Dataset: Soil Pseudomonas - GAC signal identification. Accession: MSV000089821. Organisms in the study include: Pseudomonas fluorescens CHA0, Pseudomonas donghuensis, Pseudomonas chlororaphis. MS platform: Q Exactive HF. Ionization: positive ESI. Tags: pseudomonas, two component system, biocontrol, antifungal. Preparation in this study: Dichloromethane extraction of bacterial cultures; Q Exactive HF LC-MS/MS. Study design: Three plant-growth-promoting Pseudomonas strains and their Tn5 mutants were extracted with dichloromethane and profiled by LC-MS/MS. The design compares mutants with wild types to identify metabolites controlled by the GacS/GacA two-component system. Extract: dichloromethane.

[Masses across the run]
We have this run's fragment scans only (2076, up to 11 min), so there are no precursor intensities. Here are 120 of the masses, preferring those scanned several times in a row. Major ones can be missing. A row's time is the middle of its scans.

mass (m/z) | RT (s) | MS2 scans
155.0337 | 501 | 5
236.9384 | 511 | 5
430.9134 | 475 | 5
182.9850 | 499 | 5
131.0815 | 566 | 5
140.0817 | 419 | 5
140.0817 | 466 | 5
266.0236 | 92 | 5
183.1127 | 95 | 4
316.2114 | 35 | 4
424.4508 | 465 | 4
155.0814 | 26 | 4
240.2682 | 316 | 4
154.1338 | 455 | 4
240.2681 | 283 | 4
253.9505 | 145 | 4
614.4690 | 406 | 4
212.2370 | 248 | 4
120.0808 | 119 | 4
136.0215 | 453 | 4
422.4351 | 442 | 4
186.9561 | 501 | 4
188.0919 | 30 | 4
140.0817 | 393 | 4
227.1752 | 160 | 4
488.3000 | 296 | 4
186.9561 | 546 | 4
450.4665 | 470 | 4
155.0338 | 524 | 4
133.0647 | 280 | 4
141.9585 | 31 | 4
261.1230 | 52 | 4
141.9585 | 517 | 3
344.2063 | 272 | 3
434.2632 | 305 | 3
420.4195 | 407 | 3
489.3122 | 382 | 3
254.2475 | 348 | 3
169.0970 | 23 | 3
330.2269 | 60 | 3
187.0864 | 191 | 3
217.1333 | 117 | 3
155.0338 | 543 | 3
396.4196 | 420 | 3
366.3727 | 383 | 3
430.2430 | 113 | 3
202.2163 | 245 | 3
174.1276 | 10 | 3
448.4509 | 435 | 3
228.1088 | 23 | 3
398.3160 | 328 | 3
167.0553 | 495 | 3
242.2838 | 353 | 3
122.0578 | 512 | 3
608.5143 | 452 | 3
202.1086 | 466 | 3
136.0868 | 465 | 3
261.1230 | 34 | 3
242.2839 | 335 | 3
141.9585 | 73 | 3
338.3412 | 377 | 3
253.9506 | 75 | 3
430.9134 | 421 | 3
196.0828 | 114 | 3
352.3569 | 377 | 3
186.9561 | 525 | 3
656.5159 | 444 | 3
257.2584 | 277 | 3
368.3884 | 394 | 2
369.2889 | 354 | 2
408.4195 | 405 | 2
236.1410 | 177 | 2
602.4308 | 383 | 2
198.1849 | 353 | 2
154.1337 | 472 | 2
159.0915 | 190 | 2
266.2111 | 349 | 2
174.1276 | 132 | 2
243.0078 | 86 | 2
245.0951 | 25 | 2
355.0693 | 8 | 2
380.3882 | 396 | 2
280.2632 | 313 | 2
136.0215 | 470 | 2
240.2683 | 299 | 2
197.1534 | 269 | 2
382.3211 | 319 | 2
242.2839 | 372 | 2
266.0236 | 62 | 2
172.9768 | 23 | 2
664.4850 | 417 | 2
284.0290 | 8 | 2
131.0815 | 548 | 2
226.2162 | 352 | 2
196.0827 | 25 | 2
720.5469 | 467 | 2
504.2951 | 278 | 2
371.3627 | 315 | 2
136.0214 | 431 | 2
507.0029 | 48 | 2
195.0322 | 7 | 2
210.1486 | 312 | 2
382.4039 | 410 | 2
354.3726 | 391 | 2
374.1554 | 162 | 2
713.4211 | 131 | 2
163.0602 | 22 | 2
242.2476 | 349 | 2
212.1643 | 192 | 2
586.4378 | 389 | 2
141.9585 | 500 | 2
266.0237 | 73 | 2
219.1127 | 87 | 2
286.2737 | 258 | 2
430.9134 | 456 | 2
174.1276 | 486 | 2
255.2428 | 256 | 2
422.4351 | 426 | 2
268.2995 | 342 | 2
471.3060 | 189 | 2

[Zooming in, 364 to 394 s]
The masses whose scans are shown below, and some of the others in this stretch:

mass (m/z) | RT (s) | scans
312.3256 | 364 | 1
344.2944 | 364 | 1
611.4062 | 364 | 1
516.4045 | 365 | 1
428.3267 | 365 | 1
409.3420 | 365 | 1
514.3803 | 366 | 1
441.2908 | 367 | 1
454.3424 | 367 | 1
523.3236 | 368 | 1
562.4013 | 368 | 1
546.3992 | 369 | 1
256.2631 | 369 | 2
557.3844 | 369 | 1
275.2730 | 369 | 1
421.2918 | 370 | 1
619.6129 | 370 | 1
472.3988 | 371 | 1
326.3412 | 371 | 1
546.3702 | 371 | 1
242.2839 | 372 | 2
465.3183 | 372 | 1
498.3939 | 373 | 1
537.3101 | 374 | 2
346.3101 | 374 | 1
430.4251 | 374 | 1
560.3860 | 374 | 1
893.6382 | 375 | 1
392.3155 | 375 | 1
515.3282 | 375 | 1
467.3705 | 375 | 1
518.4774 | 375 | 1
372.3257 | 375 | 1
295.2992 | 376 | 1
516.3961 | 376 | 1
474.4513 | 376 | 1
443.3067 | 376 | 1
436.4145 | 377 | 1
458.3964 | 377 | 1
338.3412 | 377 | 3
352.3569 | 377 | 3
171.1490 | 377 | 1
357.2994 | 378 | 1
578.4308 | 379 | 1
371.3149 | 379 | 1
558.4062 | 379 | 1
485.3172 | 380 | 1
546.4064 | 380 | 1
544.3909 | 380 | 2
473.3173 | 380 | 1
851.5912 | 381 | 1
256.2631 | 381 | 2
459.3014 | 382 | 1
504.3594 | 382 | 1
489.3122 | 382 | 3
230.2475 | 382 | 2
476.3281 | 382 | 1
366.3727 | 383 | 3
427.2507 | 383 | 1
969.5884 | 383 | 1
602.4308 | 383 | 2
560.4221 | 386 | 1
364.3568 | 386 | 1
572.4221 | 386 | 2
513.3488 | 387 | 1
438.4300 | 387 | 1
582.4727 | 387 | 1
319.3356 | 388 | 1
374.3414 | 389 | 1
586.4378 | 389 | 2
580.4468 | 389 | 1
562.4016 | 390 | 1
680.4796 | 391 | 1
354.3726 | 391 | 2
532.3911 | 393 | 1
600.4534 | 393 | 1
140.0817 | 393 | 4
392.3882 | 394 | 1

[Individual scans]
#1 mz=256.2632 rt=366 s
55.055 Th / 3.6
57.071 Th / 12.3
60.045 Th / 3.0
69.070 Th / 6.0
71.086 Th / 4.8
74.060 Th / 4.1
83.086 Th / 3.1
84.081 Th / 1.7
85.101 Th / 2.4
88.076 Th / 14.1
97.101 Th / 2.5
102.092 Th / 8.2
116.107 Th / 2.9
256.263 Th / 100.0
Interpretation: [M+H]+ of C16H33NO; probably Palmitamide, CCCCCCCCCCCCCCCC(N)=O or a near isomer. Class: Fatty Acyls.

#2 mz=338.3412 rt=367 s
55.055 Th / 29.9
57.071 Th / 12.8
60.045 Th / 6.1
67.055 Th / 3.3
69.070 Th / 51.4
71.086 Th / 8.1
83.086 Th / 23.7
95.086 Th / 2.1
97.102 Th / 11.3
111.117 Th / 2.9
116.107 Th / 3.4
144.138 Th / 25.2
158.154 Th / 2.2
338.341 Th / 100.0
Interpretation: Ion C22H44NO+, likely [M+H]+ of C22H43NO; structure open.

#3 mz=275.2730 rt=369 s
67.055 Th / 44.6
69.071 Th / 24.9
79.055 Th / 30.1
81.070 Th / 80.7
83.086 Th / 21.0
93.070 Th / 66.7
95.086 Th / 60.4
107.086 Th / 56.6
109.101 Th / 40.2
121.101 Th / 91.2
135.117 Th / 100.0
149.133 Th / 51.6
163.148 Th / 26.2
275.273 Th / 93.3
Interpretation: Ion formula C20H35+; adduct and structure open.

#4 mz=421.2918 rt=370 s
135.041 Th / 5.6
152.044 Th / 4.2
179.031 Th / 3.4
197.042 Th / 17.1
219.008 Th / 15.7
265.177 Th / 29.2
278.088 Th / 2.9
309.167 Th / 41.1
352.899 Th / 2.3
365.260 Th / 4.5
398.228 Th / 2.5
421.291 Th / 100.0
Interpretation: Ion C23H42NaO5+, likely [M+Na]+ of C23H42O5; structure open.

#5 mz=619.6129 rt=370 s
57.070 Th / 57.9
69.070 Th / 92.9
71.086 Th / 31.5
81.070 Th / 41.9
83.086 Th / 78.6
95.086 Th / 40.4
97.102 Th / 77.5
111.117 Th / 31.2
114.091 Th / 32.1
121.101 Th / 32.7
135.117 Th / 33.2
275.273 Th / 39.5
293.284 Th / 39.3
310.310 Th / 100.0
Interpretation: Ion formula C40H79N2O2+; adduct and structure open.

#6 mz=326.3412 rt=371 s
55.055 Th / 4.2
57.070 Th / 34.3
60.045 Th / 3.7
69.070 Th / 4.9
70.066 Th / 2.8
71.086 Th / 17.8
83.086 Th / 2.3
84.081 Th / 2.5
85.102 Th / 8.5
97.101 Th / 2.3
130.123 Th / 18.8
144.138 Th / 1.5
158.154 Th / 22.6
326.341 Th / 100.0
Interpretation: Assigned product ions: 158.154 C9H20NO+, 130.123 C7H16NO+, 85.102 C6H13+, 71.086 C5H11+, 69.070 C5H9+, 57.070 C4H9+. Ion C21H44NO+, likely [M+H]+ of C21H43NO; structure open.

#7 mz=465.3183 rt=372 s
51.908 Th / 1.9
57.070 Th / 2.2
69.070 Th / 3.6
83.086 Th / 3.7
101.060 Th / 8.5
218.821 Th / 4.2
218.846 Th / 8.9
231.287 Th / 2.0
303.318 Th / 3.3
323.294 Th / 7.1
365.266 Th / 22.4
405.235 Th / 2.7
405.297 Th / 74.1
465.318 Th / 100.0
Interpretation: Peaks explained: 405.297 C23H42NaO4+, 365.266 C20H38NaO4+. Ion C25H46NaO6+, likely [M+Na]+ of C25H46O6; structure open.

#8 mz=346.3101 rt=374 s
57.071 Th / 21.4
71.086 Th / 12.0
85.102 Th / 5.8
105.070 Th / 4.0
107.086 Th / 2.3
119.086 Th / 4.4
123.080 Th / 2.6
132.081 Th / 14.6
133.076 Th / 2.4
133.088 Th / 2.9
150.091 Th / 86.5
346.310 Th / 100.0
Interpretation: Best ion formula, uncertain: C23H40NO+.

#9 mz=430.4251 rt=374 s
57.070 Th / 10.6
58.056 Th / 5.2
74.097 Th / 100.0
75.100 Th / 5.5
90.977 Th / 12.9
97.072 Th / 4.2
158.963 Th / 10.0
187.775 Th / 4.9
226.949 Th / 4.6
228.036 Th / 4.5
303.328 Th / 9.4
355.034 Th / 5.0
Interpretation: Low-mass fragments fit 74.097 C4H12N+, 57.070 C4H9+. Candidate ion formulas, none certain: C26H56NO3+, score 0.50. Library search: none.

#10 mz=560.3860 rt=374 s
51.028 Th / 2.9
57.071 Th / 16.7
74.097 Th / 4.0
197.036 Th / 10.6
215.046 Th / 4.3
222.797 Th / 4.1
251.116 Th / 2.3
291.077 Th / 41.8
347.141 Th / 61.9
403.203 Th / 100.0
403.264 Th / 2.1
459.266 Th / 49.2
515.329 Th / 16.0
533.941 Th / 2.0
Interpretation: Losses from the precursor: C2H7N to 515.329. Candidate ion formulas, none certain: C33H55NO4P+, score 0.28. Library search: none.

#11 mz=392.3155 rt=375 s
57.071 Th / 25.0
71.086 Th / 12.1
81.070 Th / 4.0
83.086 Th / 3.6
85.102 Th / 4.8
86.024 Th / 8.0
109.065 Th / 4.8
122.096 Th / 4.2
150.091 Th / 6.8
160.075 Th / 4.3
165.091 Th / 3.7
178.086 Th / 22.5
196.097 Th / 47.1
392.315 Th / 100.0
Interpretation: Ion formula C24H42NO3+; adduct and structure open.

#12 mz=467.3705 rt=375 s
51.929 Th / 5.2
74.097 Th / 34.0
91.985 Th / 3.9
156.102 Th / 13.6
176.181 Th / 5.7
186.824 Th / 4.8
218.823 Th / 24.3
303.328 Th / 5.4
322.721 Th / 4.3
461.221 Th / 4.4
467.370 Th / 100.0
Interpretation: Low-mass fragments fit 156.102 C8H14NO2+, 74.097 C4H12N+. No formula scored well. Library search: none.

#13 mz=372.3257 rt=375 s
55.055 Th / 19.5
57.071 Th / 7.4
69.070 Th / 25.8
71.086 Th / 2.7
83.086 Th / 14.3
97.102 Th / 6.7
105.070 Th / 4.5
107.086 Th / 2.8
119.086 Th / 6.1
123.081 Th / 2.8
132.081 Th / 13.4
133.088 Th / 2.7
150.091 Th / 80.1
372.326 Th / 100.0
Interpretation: Low-mass fragments fit 150.091 C9H12NO+, 132.081 C9H10N+, 97.102 C7H13+, 83.086 C6H11+, 69.070 C5H9+. Candidate ion formulas, none certain: C25H42NO+, score 0.86. Top candidate: [M+H]+ of C25H41NO. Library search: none.

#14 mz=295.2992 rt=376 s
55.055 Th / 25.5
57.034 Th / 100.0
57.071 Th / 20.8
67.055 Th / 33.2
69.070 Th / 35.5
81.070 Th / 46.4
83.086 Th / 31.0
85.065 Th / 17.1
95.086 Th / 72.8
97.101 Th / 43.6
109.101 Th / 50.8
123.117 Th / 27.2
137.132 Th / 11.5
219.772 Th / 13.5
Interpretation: Ion formula C20H39O+; adduct and structure open.

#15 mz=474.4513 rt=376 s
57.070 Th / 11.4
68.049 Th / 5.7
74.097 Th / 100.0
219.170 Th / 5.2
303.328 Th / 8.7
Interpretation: Candidate ion formulas, none certain: C28H60NO4+, score 0.82. If C28H60NO4+: assigned product ions: 74.097 C4H12N+, 68.049 C4H6N+, 57.070 C4H9+. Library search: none.

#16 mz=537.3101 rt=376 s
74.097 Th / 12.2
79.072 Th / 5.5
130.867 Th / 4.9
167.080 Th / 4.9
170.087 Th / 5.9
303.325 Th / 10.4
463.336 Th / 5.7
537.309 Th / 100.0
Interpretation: Best ion formula, uncertain: C31H47NaO4P+. This ion alone may not settle the call.

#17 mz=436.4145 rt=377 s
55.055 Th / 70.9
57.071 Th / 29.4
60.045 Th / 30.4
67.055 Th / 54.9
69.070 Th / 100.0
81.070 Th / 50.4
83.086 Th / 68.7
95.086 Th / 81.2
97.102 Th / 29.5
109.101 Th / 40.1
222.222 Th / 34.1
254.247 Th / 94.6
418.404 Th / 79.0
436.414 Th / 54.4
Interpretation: Best ion formula, uncertain: C28H54NO2+.

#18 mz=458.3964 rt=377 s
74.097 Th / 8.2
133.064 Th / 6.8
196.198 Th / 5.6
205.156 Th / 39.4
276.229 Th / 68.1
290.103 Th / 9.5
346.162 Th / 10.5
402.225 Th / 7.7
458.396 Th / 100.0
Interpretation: Best ion formula, uncertain: C28H53NNaO2+. This ion alone may not settle the call.

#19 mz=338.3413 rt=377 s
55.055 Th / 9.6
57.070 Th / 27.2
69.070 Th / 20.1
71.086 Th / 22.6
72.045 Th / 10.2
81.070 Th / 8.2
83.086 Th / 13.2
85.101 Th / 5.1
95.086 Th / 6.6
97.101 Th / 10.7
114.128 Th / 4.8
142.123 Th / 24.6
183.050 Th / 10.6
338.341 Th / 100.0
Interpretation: Peaks explained: 142.123 C8H16NO+, 57.070 C4H9+. Ion formula C22H44NO+; adduct and structure open.

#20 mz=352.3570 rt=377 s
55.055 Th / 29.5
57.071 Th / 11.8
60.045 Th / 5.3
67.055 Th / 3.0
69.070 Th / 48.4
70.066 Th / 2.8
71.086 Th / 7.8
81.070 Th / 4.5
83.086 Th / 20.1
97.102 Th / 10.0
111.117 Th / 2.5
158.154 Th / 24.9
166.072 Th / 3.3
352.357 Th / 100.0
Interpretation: Ion C23H46NO+, likely [M+H]+ of C23H45NO; structure open.

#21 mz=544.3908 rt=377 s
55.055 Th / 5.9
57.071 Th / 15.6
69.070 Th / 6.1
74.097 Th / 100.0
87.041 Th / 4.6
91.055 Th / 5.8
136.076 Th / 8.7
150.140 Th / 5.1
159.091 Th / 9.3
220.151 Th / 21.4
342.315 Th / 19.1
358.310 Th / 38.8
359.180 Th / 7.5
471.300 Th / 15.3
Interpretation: Low-mass fragments fit 159.091 C10H11N2+, 136.076 C8H10NO+, 74.097 C4H12N+, 69.070 C5H9+, 55.055 C4H7+. No formula scored well. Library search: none.

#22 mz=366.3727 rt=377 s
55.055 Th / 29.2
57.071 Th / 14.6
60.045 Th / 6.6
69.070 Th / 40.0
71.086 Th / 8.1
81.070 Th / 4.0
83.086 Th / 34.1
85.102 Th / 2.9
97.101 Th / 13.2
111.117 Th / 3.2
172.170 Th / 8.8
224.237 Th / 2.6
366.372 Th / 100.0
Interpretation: Ion C24H48NO+, likely [M+H]+ of C24H47NO; structure open.

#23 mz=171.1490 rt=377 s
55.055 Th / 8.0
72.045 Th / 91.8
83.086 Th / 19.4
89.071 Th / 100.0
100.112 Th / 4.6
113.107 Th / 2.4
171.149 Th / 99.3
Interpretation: Ion C9H19N2O+, likely [M+H]+ of C9H18N2O; structure open.
Candidates for C9H18N2O [M+H]+, with the chance of each: 3-Cyclohexyl-1,1-dimethylurea, CN(C)C(=O)NC1CCCCC1, p=28%; other, p=72%

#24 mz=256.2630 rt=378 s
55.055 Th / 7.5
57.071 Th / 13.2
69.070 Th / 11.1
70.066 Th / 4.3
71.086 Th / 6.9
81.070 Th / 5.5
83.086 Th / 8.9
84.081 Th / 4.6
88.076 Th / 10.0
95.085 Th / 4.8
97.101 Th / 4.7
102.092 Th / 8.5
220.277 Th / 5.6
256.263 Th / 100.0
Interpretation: Fragments: 88.076 C4H10NO+, 83.086 C6H11+, 69.070 C5H9+, 57.071 C4H9+. Ion C16H34NO+, likely [M+H]+ of C16H33NO; structure open.

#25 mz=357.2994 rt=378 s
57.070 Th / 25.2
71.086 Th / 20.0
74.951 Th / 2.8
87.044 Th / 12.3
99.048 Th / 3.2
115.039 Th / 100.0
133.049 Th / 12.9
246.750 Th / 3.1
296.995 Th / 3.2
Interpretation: Fragment formulas: 115.039 C5H7O3+, 57.070 C4H9+. Ion C21H41O4+, likely [M+H]+ of C21H40O4; structure open. Class: Fatty Acyls.
Candidates for C21H40O4 [M+H]+, with the chance of each: bis(2-ethylhexyl) pentanedioate, CCCCC(CC)COC(=O)CCCC(=O)OCC(CC)CCCC, p=14%; bis(2-ethylhexyl) 2-methylbutanedioate, CCCCC(CC)COC(=O)CC(C)C(=O)OCC(CC)CCCC, p=3%; other, p=83%

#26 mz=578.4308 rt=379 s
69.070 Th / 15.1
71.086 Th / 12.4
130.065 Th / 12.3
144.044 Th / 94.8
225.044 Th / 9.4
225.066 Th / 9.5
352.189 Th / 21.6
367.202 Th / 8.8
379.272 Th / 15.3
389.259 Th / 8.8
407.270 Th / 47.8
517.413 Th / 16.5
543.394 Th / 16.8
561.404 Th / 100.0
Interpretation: Losses from the precursor: NH3 to 561.404, H2O + NH3 to 543.394. Peaks explained: 561.404 C36H53N2O3+, 543.394 C36H51N2O2+, 407.270 C26H35N2O2+, 144.044 C9H6NO+. Best ion formula, uncertain: C36H56N3O3+.

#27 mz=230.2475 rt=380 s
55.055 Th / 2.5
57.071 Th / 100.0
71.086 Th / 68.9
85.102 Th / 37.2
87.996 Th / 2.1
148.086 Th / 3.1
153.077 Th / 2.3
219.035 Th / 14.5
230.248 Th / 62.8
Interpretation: Fragment formulas: 85.102 C6H13+, 71.086 C5H11+, 57.071 C4H9+. Ion formula C14H32NO+; adduct and structure open.

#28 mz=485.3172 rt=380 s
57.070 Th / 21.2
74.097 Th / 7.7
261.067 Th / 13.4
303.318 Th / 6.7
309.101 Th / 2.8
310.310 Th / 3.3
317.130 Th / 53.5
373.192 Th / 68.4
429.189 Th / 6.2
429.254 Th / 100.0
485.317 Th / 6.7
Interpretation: Best ion formula, uncertain: C30H46O3P+. Class: Benzene and substituted derivatives.

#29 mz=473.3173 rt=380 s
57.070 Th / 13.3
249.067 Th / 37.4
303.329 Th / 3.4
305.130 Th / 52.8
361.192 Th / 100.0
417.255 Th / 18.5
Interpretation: Fragments: 361.192 C21H30O3P+, 305.130 C17H22O3P+. Ion C29H46O3P+, likely [M+H]+ of C29H45O3P; structure open. Class: Benzene and substituted derivatives.
Candidates for C29H45O3P [M+H]+, with the chance of each: CC(C)(C)c1ccc(OP(C)(=O)Oc2ccc(C(C)(C)C)cc2C(C)(C)C)c(C(C)(C)C)c1, p=25%; bis(2,4-ditert-butylphenyl) methyl phosphite, COP(Oc1ccc(C(C)(C)C)cc1C(C)(C)C)Oc1ccc(C(C)(C)C)cc1C(C)(C)C, p=14%; Cc1cc(C(C)(C)C)c(OP(O)Oc2ccc(C(C)(C)C)cc2C(C)(C)C)c(C(C)(C)C)c1, p=11%; other, p=50%

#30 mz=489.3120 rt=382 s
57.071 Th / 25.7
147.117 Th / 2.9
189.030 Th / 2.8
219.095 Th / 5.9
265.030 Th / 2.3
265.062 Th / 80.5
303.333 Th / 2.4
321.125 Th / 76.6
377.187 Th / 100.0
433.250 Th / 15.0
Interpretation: Ion C29H46O4P+, likely [M+H]+ of C29H45O4P; structure open. Class: Organic phosphoric acids and derivatives.

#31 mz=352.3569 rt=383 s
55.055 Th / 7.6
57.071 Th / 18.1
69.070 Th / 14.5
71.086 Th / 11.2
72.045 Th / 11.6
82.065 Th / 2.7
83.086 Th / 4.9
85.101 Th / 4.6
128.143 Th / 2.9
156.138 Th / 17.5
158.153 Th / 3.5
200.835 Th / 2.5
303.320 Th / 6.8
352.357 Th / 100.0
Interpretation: Ion formula C23H46NO+; adduct and structure open.

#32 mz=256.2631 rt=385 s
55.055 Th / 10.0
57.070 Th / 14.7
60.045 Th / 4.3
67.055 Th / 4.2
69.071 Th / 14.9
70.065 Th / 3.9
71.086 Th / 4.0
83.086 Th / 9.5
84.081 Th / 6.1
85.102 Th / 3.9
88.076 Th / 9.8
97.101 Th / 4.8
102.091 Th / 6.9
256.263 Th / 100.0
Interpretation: Ion C16H34NO+, likely [M+H]+ of C16H33NO; structure open.

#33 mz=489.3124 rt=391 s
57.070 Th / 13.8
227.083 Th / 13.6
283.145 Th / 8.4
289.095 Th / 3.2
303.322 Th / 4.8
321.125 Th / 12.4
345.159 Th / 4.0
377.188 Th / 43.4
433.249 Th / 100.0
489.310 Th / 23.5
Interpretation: Peaks explained: 433.249 C25H38O4P+, 377.188 C21H30O4P+. Ion C29H46O4P+, likely [M+H]+ of C29H45O4P; structure open.
Candidates for C29H45O4P [M+H]+, with the chance of each: bis(2,4-ditert-butylphenyl) methyl phosphate, COP(=O)(Oc1ccc(C(C)(C)C)cc1C(C)(C)C)Oc1ccc(C(C)(C)C)cc1C(C)(C)C, p=25%; COP(O)Oc1c(-c2cc(C(C)(C)C)cc(C(C)(C)C)c2O)cc(C(C)(C)C)cc1C(C)(C)C, p=4%; other, p=71%

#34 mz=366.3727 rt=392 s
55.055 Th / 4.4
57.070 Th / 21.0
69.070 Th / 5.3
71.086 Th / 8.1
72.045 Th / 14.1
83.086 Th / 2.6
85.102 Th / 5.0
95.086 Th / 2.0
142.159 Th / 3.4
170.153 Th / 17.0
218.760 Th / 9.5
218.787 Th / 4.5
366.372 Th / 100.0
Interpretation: Assigned ions: 170.153 C10H20NO+, 85.102 C6H13+, 72.045 C3H6NO+, 71.086 C5H11+, 69.070 C5H9+, 57.070 C4H9+. Ion C24H48NO+, likely [M+H]+ of C24H47NO; structure open. Class: Fatty Acyls.

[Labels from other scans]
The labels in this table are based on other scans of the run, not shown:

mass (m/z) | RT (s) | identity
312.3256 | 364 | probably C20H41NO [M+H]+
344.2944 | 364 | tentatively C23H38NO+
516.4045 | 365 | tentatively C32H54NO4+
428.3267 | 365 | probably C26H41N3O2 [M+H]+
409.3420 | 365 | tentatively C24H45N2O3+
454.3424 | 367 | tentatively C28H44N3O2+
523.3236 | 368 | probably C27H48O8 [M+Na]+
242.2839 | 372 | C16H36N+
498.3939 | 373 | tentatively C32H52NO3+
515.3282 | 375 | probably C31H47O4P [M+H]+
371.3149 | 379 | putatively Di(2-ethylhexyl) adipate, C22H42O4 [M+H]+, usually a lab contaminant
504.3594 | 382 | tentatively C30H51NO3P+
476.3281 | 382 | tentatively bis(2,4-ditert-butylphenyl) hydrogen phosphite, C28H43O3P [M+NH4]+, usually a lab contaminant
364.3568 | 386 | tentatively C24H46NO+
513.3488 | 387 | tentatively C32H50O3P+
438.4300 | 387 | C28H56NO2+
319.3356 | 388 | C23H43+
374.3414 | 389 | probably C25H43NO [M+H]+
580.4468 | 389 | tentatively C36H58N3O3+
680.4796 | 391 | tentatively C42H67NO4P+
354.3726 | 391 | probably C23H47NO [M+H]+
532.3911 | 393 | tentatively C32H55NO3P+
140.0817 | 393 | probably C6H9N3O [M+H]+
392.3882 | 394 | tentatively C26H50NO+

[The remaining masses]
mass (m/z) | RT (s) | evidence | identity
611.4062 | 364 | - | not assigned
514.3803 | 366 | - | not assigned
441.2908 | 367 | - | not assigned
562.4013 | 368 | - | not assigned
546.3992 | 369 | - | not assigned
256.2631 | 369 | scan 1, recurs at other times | likely Palmitamide or an isomer, C16H33NO [M+H]+, usually a lab contaminant (perhaps background, or a peak's tail)
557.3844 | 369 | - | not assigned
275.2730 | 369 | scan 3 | C20H35+
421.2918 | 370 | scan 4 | probably C23H42O5 [M+Na]+
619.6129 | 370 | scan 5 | C40H79N2O2+
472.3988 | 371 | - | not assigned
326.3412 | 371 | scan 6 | probably C21H43NO [M+H]+
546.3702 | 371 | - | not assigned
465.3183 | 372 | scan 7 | probably C25H46O6 [M+Na]+
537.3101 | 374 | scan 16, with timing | probably [M+Na]+ of the molecule that gives 515.3282 (C31H47O4P)
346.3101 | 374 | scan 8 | tentatively C23H40NO+
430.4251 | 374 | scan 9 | not assigned
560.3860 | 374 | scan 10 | not assigned
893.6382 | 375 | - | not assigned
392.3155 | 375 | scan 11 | C24H42NO3+
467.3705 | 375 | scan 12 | not assigned
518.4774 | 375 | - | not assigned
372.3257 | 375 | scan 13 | not assigned
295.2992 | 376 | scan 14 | C20H39O+
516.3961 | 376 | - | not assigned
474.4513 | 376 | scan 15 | not assigned
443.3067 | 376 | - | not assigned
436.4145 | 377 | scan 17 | tentatively C28H54NO2+
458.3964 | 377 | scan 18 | tentatively C28H53NNaO2+
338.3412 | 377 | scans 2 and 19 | probably C22H43NO [M+H]+
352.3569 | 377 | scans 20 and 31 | probably C23H45NO [M+H]+
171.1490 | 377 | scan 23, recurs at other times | probably C9H18N2O [M+H]+ (perhaps background, or a peak's tail)
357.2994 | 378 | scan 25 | probably C21H40O4 [M+H]+
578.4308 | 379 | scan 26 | tentatively C36H56N3O3+
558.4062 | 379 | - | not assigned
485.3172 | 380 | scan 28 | tentatively C30H46O3P+
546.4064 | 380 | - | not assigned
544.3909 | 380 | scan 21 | not assigned
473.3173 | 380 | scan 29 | probably C29H45O3P [M+H]+
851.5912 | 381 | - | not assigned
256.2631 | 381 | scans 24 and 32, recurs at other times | probably C16H33NO [M+H]+ (perhaps background, or a peak's tail)
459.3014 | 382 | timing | probably [M+H]+ of the molecule that gives 476.3281 (C28H43O3P), usually a lab contaminant
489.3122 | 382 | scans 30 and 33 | probably C29H45O4P [M+H]+
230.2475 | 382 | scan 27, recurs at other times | C14H32NO+ (perhaps background, or a peak's tail)
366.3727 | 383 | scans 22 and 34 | probably C24H47NO [M+H]+
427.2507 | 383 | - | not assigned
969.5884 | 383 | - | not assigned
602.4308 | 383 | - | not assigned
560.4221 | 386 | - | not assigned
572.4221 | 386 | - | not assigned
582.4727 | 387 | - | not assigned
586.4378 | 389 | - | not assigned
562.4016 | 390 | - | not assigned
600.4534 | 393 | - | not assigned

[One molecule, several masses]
- At 375 s, 2 masses probably come from one molecule, C31H47O4P: 515.3282 [M+H]+ and 537.3101 [M+Na]+.
- At 382 s, 2 masses probably come from one molecule, tentatively bis(2,4-ditert-butylphenyl) hydrogen phosphite (C28H43O3P), usually a lab contaminant: 476.3281 [M+NH4]+ and 459.3014 [M+H]+.